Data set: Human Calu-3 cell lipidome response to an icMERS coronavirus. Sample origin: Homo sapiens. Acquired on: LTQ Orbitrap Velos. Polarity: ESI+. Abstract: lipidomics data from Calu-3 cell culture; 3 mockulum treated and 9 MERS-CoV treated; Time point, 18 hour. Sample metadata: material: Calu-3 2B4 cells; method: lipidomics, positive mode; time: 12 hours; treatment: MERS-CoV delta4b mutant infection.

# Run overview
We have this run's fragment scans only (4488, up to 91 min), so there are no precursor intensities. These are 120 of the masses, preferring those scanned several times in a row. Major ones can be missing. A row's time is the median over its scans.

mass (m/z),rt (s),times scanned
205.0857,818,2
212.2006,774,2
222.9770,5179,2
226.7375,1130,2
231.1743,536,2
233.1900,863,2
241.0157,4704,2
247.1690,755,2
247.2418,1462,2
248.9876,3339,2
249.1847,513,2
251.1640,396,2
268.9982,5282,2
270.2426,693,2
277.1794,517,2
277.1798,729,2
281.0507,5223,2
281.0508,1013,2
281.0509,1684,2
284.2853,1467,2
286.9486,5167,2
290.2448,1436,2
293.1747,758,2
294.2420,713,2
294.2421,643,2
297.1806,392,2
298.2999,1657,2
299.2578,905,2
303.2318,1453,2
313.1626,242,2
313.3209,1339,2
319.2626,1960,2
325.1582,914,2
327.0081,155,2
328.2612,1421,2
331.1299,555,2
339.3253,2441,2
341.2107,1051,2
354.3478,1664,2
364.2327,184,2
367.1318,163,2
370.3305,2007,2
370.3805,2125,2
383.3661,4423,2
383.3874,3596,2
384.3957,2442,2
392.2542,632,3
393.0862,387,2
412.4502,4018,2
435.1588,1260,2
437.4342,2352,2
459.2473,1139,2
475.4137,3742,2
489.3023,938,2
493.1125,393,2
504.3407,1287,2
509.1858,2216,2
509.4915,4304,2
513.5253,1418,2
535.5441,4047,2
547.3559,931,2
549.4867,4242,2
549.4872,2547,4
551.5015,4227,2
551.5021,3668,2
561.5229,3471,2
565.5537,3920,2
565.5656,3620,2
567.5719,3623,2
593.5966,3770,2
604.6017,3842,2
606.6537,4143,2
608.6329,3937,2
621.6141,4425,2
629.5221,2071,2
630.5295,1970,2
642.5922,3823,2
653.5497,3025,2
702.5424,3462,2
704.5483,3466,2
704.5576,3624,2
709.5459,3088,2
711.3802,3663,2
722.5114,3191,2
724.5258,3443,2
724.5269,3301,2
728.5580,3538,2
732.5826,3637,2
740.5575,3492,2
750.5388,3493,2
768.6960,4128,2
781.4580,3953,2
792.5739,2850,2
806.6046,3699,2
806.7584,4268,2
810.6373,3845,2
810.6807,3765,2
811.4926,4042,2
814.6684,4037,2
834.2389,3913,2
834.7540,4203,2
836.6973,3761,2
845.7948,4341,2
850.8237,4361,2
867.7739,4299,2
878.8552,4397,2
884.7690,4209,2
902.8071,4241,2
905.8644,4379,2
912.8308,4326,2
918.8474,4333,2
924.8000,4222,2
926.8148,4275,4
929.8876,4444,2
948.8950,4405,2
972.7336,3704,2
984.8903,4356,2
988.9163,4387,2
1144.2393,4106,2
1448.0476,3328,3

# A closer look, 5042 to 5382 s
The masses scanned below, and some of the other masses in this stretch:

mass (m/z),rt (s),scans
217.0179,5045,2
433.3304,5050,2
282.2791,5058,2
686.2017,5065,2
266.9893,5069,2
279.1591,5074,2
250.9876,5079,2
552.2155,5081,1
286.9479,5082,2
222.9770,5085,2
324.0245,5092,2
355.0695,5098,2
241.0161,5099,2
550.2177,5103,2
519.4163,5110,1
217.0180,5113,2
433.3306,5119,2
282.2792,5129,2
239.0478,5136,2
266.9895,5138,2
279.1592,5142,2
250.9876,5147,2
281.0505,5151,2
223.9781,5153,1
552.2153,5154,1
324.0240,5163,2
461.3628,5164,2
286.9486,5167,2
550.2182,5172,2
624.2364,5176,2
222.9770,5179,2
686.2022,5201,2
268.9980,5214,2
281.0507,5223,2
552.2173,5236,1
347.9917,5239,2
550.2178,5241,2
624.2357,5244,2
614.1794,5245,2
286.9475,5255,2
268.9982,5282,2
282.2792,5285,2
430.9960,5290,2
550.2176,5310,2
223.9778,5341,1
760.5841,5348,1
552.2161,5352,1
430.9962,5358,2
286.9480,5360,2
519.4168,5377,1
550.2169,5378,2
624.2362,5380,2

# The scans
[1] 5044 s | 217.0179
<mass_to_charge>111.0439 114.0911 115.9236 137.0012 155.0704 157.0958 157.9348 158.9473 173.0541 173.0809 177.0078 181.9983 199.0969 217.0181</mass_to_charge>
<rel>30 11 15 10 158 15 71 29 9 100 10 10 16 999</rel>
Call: Fragments with one fitting formula: 111.0439 C6H7O2+.

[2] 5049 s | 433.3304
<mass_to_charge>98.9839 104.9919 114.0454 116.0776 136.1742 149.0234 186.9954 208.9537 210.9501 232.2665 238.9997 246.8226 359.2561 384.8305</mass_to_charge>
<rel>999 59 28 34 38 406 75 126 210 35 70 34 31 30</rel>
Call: Tentative composition C27H45O4+. This scan alone may not settle the call. Much of the strong signal is not assigned to this ion.

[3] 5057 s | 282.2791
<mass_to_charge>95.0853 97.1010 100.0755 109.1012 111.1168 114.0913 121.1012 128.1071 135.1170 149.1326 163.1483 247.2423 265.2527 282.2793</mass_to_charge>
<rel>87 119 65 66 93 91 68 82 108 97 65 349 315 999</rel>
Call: Lipid FA 18:1 amide (C18H35NO, [M+H]+), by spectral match. (fatty acid amide).
Peak formulas, by exact mass:
282.2793: precursor
265.2527: C18H33O+ (loss of NH3)
247.2423: C18H31+ (loss of H2O + NH3)
149.1326: C11H17+
135.1170: C10H15+
128.1071: C7H14NO+
121.1012: C9H13+
114.0913: C6H12NO+
111.1168: C8H15+
109.1012: C8H13+
100.0755: C5H10NO+
97.1010: C7H13+
95.0853: C7H11+

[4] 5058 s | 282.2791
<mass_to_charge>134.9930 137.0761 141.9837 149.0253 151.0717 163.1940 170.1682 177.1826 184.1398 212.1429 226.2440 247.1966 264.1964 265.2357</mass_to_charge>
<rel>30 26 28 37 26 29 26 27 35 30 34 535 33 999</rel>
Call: Composition C18H36NO+; not identified further. This scan alone may not settle the call. Much of the strong signal is not assigned to this ion.

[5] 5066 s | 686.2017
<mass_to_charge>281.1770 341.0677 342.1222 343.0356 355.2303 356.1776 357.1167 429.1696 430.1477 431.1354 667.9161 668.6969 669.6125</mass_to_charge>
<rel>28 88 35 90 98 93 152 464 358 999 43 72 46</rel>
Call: Likely siloxane background ion. This scan alone may not settle the call. Confidence 0.93.

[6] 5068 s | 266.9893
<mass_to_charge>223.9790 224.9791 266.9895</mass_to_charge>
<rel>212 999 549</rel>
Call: Likely inorganic or metal-containing ion. Confidence 0.80.

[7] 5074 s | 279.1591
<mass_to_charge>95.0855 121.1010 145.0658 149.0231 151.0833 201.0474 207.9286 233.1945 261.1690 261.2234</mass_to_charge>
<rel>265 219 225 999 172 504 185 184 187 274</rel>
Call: C16H23O4+; most likely C16H22O4 as [M+H]+. No structure assigned.

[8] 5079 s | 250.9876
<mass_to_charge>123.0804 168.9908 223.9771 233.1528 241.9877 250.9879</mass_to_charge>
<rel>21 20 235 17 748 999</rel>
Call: Likely inorganic or metal-containing ion. Confidence 0.80.

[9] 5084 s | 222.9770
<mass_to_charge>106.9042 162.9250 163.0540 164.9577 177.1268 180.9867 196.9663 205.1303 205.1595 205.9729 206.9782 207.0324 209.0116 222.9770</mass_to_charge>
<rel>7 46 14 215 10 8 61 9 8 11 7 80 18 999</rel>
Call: Likely inorganic or metal-containing ion. Confidence 0.80.

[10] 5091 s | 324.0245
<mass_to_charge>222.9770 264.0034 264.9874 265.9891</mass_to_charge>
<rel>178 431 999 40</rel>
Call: Mass differences fit C2H4O2 to 264.0034. Candidate ion formulas, none certain: C8H16KNO8P+ 0.38.

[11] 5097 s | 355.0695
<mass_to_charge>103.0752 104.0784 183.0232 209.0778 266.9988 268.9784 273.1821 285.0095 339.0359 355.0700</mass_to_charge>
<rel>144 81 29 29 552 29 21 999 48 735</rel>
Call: Likely siloxane background ion. Confidence 0.95.

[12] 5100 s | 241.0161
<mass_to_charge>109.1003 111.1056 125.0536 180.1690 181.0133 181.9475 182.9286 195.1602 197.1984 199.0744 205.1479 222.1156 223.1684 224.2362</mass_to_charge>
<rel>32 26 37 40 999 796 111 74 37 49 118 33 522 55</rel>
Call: Likely inorganic or metal-containing ion. This scan alone may not settle the call. Confidence 0.78.

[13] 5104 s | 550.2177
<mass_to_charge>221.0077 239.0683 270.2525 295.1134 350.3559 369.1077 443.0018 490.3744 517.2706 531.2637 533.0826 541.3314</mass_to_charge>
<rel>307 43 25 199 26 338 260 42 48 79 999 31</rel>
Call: Likely siloxane background ion. This scan alone may not settle the call. Confidence 0.93.

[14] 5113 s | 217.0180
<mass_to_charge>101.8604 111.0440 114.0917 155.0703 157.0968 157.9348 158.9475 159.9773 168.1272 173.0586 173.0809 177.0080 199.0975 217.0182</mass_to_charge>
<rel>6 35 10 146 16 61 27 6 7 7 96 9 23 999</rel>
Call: Fragments with one fitting formula: 111.0440 C6H7O2+.

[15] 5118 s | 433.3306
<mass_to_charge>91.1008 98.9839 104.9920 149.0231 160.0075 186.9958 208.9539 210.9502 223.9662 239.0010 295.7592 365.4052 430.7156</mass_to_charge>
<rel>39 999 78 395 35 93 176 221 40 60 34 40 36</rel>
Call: Tentative composition C27H45O4+. This scan alone may not settle the call. Much of the strong signal is not assigned to this ion.

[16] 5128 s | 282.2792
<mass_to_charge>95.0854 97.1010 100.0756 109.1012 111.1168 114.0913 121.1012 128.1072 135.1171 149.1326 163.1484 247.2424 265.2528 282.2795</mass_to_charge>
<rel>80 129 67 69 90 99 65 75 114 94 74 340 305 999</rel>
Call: A weak lead: FA 18:1 amide, C18H35NO, [M+H]+. Confidence 0.61.
Peak formulas, by exact mass:
282.2795: precursor
265.2528: C18H33O+ (loss of NH3)
247.2424: C18H31+ (loss of H2O + NH3)
149.1326: C11H17+
135.1171: C10H15+
128.1072: C7H14NO+
121.1012: C9H13+
114.0913: C6H12NO+
111.1168: C8H15+
109.1012: C8H13+
100.0756: C5H10NO+
97.1010: C7H13+
95.0854: C7H11+

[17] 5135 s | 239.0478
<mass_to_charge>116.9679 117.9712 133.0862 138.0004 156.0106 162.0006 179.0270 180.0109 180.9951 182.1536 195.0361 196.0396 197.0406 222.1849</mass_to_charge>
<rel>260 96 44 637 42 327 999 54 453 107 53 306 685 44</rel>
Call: Likely inorganic or metal-containing ion. This scan alone may not settle the call. Confidence 0.78.

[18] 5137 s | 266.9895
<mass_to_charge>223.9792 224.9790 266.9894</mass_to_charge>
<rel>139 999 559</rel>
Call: Likely inorganic or metal-containing ion. Confidence 0.80.

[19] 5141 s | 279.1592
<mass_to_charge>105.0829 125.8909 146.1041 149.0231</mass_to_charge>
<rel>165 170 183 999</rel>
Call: C16H23O4+; most likely C16H22O4 as [M+H]+. No structure assigned. Confidence 0.77. Class: Benzene and substituted derivatives.
Peak formulas, by exact mass:
149.0231: C8H5O3+
Candidates for C16H22O4 [M+H]+, with the chance of each:
Octyl hydrogen phthalate, CCCCCCCCOC(=O)c1ccccc1C(=O)O (0.26)
Diisobutyl phthalate, CC(C)COC(=O)c1ccccc1C(=O)OCC(C)C (0.05)
Dibutyl phthalate, CCCCOC(=O)c1ccccc1C(=O)OCCCC (0.05)
other (0.64)

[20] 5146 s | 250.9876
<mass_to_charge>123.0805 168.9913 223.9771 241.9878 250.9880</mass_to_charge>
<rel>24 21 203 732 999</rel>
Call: Likely inorganic or metal-containing ion. Confidence 0.80.

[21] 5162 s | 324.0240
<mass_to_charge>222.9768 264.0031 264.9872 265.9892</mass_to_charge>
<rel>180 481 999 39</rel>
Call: Mass differences fit C2H4O2 to 264.0031. Candidate ion formulas, none certain: C11H12NNaO7P+ 0.20; C6H16NO10P2+ 0.10.

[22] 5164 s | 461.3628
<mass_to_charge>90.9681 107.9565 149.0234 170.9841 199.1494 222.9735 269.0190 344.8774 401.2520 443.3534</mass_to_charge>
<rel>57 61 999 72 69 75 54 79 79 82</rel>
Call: Tentative composition C29H49O4+. Confidence 0.71.
Peak formulas, by exact mass:
443.3534: C29H47O3+ (loss of H2O)
149.0234: C8H5O3+
Candidates for C29H48O4 [M+H]+, with the chance of each:
1-O-decyl 2-O-undecyl benzene-1,2-dicarboxylate, CCCCCCCCCCCOC(=O)c1ccccc1C(=O)OCCCCCCCCCC (0.17)
1-O-decyl 2-O-(9-methyldecyl) benzene-1,2-dicarboxylate, CCCCCCCCCCOC(=O)c1ccccc1C(=O)OCCCCCCCCC(C)C (0.07)
CCCCCCCCCCCCCCOC(=O)c1ccccc1C(=O)OC(C)CCC(C)C (0.04)
1-O-hexadecyl 2-O-(3-methylbutyl) benzene-1,2-dicarboxylate, CCCCCCCCCCCCCCCCOC(=O)c1ccccc1C(=O)OCCC(C)C (0.04)
2-O-(8-methylnonyl) 1-O-undecyl benzene-1,2-dicarboxylate, CCCCCCCCCCCOC(=O)c1ccccc1C(=O)OCCCCCCCC(C)C (0.04)
other (0.64)

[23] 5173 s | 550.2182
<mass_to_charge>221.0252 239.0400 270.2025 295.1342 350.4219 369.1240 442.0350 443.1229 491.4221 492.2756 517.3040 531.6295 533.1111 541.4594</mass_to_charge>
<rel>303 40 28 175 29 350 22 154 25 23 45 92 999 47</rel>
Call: Likely siloxane background ion. This scan alone may not settle the call. Confidence 0.93.

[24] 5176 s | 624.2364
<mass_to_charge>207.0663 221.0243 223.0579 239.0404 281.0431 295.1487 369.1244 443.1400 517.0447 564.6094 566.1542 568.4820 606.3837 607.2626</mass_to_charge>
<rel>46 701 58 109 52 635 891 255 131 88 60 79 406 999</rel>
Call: Likely siloxane background ion. This scan alone may not settle the call. Confidence 0.93.

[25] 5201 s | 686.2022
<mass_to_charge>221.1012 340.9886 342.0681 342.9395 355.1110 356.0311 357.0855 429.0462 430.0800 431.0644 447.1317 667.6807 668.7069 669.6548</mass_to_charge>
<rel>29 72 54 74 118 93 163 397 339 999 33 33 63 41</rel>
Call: Likely siloxane background ion. This scan alone may not settle the call. Confidence 0.93.

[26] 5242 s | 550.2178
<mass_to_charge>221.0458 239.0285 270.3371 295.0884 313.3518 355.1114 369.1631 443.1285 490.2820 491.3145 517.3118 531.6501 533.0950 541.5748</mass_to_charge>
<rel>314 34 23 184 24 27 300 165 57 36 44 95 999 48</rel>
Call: Likely siloxane background ion. This scan alone may not settle the call. Confidence 0.93.

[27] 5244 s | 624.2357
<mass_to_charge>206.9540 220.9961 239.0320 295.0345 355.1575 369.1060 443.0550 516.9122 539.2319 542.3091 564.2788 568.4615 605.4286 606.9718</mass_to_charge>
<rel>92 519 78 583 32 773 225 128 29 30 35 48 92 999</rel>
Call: Likely siloxane background ion. This scan alone may not settle the call. Confidence 0.93.

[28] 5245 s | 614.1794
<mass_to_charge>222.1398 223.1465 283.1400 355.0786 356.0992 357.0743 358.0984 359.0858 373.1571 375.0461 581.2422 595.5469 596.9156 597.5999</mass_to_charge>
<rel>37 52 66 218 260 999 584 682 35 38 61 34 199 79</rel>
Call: Candidate ion formulas, none certain: C29H32N3O10S+ 0.10.

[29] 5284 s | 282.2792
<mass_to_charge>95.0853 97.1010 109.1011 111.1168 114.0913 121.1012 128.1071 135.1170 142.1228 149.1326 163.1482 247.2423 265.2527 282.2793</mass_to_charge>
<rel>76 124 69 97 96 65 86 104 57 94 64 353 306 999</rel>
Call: FA 18:1 amide, C18H35NO, [M+H]+ (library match). (fatty acid amide).
Peak formulas, by exact mass:
282.2793: precursor
265.2527: C18H33O+ (loss of NH3)
247.2423: C18H31+ (loss of H2O + NH3)
149.1326: C11H17+
142.1228: C8H16NO+
135.1170: C10H15+
128.1071: C7H14NO+
121.1012: C9H13+
114.0913: C6H12NO+
111.1168: C8H15+
109.1011: C8H13+
97.1010: C7H13+
95.0853: C7H11+

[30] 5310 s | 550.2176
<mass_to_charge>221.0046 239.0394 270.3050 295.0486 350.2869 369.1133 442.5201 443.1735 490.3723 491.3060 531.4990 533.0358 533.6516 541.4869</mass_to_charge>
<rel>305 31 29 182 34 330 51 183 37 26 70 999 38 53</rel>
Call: Likely siloxane background ion. This scan alone may not settle the call. Confidence 0.93.

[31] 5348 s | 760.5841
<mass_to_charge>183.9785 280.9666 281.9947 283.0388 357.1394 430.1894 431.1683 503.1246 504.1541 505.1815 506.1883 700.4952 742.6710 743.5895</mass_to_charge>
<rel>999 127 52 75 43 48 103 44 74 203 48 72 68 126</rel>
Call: Composition C42H83NO8P+; not identified further. Confidence 0.97. Class: Glycerophospholipids.

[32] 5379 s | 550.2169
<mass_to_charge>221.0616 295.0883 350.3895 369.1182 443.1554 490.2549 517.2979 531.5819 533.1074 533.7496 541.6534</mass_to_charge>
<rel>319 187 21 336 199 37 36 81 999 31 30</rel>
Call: Likely siloxane background ion. This scan alone may not settle the call. Confidence 0.93.

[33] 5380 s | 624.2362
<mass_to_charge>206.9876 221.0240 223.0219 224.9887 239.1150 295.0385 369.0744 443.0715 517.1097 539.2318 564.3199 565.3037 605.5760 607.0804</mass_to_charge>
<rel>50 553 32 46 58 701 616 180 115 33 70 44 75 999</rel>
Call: Likely siloxane background ion. This scan alone may not settle the call. Confidence 0.93.

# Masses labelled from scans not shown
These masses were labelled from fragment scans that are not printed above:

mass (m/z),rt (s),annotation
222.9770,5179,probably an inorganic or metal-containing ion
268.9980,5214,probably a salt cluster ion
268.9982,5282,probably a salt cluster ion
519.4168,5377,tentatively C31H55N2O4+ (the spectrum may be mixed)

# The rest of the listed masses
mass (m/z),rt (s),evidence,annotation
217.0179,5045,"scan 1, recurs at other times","unlabelled (perhaps background, or a peak's tail)"
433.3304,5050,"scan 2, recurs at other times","tentatively C27H45O4+ (the spectrum may be mixed) (perhaps background, or a peak's tail)"
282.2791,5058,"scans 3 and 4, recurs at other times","putatively FA 18:1 amide, C18H35NO [M+H]+, usually a lab contaminant (perhaps background, or a peak's tail)"
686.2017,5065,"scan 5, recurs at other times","probably a siloxane background ion (perhaps background, or a peak's tail)"
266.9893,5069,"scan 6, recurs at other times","probably an inorganic or metal-containing ion (perhaps background, or a peak's tail)"
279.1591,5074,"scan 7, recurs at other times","probably C16H22O4 [M+H]+ (perhaps background, or a peak's tail)"
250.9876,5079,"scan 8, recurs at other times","probably an inorganic or metal-containing ion (perhaps background, or a peak's tail)"
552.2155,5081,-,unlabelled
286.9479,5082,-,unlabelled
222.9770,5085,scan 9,probably an inorganic or metal-containing ion
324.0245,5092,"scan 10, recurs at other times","unlabelled (perhaps background, or a peak's tail)"
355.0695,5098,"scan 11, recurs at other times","probably a siloxane background ion (perhaps background, or a peak's tail)"
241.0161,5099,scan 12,probably an inorganic or metal-containing ion
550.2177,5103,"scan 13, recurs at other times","probably a siloxane background ion (perhaps background, or a peak's tail)"
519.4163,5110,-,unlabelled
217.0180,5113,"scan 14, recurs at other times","unlabelled (perhaps background, or a peak's tail)"
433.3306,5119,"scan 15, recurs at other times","tentatively C27H45O4+ (the spectrum may be mixed) (perhaps background, or a peak's tail)"
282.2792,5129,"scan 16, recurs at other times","tentatively FA 18:1 amide, C18H35NO [M+H]+, usually a lab contaminant (perhaps background, or a peak's tail)"
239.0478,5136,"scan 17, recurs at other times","probably an inorganic or metal-containing ion (perhaps background, or a peak's tail)"
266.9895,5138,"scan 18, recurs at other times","probably an inorganic or metal-containing ion (perhaps background, or a peak's tail)"
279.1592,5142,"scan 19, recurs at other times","probably C16H22O4 [M+H]+ (perhaps background, or a peak's tail)"
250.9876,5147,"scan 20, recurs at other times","probably an inorganic or metal-containing ion (perhaps background, or a peak's tail)"
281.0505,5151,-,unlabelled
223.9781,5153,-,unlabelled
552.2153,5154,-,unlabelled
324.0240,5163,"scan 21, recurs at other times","unlabelled (perhaps background, or a peak's tail)"
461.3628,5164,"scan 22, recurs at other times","tentatively C29H49O4+ (perhaps background, or a peak's tail)"
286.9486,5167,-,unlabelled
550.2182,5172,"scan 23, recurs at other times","probably a siloxane background ion (perhaps background, or a peak's tail)"
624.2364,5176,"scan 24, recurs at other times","probably a siloxane background ion (perhaps background, or a peak's tail)"
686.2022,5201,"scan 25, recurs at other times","probably a siloxane background ion (perhaps background, or a peak's tail)"
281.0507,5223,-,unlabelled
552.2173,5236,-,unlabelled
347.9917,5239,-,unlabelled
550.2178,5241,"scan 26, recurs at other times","probably a siloxane background ion (perhaps background, or a peak's tail)"
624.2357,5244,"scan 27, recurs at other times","probably a siloxane background ion (perhaps background, or a peak's tail)"
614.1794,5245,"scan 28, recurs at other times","unlabelled (perhaps background, or a peak's tail)"
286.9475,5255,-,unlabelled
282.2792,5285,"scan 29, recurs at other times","putatively FA 18:1 amide, C18H35NO [M+H]+, usually a lab contaminant (perhaps background, or a peak's tail)"
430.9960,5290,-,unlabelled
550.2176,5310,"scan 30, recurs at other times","probably a siloxane background ion (perhaps background, or a peak's tail)"
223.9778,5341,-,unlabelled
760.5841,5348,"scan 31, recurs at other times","C42H83NO8P+ (perhaps background, or a peak's tail)"
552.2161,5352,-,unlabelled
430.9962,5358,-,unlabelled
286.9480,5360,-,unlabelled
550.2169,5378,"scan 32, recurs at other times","probably a siloxane background ion (perhaps background, or a peak's tail)"
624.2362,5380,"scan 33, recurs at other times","probably a siloxane background ion (perhaps background, or a peak's tail)"